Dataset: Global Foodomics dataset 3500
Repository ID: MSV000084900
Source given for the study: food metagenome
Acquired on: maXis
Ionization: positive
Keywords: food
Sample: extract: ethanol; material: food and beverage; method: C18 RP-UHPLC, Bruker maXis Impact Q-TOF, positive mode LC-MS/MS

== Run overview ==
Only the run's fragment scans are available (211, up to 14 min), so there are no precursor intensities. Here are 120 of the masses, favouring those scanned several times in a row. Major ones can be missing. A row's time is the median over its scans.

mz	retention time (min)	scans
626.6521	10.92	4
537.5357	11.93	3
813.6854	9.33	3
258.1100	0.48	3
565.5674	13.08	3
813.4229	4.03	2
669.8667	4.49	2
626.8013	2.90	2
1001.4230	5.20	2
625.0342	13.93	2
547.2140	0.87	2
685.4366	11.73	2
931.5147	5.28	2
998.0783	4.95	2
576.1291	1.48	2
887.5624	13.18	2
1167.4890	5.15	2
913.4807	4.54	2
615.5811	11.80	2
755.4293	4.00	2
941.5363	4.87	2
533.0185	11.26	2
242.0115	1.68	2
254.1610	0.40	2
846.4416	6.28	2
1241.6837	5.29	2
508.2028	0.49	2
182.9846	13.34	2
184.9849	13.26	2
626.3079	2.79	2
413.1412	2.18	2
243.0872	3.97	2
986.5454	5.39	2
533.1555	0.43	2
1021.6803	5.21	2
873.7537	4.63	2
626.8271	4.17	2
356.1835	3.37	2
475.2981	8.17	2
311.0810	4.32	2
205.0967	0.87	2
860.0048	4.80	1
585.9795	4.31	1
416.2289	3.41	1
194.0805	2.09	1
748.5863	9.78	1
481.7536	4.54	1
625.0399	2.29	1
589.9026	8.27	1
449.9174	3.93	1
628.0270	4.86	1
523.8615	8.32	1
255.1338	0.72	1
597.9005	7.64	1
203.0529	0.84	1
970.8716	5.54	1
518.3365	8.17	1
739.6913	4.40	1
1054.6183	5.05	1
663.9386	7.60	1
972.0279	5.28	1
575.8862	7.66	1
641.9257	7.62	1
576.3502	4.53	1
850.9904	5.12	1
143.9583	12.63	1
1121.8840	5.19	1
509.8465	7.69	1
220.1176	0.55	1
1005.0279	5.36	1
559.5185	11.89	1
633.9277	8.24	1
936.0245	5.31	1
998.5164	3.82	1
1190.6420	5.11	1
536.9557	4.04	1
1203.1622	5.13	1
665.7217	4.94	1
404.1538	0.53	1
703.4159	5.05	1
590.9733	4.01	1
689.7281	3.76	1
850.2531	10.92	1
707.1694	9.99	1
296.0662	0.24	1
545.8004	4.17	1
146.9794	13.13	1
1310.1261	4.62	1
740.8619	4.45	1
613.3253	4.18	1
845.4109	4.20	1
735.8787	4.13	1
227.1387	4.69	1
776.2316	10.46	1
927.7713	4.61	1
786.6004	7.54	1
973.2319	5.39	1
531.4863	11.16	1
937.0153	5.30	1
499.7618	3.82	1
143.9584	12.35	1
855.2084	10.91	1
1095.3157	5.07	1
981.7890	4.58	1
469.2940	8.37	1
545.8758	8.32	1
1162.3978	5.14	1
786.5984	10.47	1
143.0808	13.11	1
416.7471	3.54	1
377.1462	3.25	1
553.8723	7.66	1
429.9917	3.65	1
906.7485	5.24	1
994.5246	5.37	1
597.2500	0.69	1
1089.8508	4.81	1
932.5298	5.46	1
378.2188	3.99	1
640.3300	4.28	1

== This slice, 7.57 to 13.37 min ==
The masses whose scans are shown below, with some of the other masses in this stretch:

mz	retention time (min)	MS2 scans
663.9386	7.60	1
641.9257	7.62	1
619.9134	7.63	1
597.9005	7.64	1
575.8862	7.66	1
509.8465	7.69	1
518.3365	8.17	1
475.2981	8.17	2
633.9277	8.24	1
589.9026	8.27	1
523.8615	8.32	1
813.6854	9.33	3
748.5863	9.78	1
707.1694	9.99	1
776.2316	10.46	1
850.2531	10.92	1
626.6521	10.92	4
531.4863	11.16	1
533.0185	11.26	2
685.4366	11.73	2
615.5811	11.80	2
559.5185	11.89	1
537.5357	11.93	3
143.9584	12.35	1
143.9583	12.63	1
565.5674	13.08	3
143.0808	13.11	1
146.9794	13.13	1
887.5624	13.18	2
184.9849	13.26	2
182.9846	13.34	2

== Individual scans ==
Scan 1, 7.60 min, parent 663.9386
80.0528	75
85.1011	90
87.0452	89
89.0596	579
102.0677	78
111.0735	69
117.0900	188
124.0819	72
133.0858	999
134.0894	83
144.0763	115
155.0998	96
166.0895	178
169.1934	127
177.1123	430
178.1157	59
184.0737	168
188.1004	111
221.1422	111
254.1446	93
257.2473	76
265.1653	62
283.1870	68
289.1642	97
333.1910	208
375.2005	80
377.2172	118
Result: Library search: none. No confident formula. Small ions: 169.1934 C12H25+, 133.0858 C6H13O3+, 89.0596 C4H9O2+, 85.1011 C6H13+. Possible markers: 133.0858 (polyethylene glycol unit), 89.0596 (polyethylene glycol unit).

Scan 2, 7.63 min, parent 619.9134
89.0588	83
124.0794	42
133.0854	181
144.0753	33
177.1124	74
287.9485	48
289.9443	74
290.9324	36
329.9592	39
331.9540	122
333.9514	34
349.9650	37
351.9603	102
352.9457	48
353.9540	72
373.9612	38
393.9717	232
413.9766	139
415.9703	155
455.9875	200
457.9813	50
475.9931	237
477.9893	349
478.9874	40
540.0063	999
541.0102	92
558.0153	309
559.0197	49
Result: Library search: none. No confident formula. Small ions: 133.0854 C6H13O3+, 89.0588 C4H9O2+. Possible markers: 133.0854 (polyethylene glycol unit).

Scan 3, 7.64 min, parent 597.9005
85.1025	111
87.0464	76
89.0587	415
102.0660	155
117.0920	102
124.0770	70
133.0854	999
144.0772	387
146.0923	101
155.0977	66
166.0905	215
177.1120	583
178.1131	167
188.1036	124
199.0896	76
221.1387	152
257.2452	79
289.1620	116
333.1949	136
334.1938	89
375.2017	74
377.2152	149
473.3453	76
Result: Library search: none. No confident formula. Small ions: 133.0854 C6H13O3+, 89.0587 C4H9O2+. Possible markers: 133.0854 (polyethylene glycol unit), 89.0587 (polyethylene glycol unit).

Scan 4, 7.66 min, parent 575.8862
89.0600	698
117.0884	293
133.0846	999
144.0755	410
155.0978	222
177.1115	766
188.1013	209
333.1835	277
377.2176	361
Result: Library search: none. No confident formula. Small ions: 144.0755 C5H10N3O2+, 89.0600 C4H9O2+. Possible markers: 89.0600 (polyethylene glycol unit).

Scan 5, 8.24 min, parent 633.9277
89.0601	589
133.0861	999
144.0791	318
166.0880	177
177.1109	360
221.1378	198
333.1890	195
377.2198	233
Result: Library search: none. No confident formula. Small ions: 144.0791 C10H10N+, 133.0861 C6H13O3+, 89.0601 C4H9O2+. Possible markers: 133.0861 (polyethylene glycol unit), 89.0601 (polyethylene glycol unit).

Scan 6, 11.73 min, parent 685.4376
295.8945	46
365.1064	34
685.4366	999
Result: Ion formula probably C42H63NaO4P+. This ion alone may not settle the call.

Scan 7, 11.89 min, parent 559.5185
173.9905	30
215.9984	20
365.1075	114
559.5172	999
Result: Ion formula probably C34H68N2NaO2+. This ion alone may not settle the call.

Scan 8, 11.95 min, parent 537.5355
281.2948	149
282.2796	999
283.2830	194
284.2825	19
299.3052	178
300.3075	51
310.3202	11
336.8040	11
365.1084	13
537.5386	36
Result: The ion is C34H69N2O2+. This scan alone may not settle the call.

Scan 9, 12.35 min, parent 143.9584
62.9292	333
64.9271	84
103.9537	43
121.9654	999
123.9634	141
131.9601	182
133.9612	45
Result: Likely inorganic or metal-containing ion. (p = 0.80)

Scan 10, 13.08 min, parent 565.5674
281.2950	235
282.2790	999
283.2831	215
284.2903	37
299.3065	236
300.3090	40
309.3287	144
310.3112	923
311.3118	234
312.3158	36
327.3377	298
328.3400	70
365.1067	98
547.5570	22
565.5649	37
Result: Ion formula probably C36H73N2O2+. The call may need more than this one scan.

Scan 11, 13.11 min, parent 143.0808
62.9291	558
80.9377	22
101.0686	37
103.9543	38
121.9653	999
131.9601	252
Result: Ion formula probably C6H11N2O2+. Much of the strong signal is not assigned to this ion.

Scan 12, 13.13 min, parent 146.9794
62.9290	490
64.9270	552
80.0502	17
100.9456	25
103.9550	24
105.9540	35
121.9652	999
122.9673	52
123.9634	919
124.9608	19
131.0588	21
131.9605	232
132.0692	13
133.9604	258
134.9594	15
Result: Likely inorganic or metal-containing ion. (p = 0.80)

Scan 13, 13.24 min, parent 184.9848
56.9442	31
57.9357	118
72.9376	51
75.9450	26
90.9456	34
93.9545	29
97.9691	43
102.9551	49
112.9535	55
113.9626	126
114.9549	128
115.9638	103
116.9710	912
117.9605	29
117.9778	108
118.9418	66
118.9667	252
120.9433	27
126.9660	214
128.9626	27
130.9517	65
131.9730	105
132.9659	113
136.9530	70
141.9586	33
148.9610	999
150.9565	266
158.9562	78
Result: Likely inorganic or metal-containing ion. (p = 0.80)

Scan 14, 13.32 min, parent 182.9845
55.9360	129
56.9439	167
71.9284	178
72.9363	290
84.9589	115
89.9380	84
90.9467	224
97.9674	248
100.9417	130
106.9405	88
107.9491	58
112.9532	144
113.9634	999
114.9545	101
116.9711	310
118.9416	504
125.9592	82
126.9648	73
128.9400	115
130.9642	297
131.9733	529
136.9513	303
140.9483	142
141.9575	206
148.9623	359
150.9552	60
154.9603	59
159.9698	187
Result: Likely inorganic or metal-containing ion. (p = 0.80)

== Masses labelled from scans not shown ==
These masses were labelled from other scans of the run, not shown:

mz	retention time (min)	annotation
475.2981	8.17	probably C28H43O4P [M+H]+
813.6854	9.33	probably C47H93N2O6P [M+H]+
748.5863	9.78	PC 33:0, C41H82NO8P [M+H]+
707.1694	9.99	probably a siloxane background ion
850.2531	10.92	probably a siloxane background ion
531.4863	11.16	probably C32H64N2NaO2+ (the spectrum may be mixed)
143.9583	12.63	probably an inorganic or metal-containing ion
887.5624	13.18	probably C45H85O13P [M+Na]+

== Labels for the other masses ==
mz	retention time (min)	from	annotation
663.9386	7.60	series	probably an ethoxylated polymer, in a series with steps of C2H4O
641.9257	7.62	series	probably an ethoxylated polymer, in a series with steps of C2H4O
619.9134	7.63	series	probably an ethoxylated polymer, in a series with steps of C2H4O
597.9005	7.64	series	probably an ethoxylated polymer, in a series with steps of C2H4O
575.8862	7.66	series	probably an ethoxylated polymer, in a series with steps of C2H4O
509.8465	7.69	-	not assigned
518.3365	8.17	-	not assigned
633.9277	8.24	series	probably an ethoxylated polymer, in a series with steps of C2H4O
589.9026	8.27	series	probably an ethoxylated polymer, in a series with steps of C2H4O
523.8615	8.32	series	probably an ethoxylated polymer, in a series with steps of C2H4O
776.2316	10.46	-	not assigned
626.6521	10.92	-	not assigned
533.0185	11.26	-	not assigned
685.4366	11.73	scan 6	tentatively C42H63NaO4P+
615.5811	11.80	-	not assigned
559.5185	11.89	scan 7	tentatively C34H68N2NaO2+
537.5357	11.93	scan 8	probably C34H69N2O2+
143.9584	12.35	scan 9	probably an inorganic or metal-containing ion
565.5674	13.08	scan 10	tentatively C36H73N2O2+
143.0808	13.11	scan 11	tentatively C6H11N2O2+ (the spectrum may be mixed)
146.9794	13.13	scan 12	probably an inorganic or metal-containing ion
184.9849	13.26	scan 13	probably an inorganic or metal-containing ion
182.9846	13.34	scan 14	probably an inorganic or metal-containing ion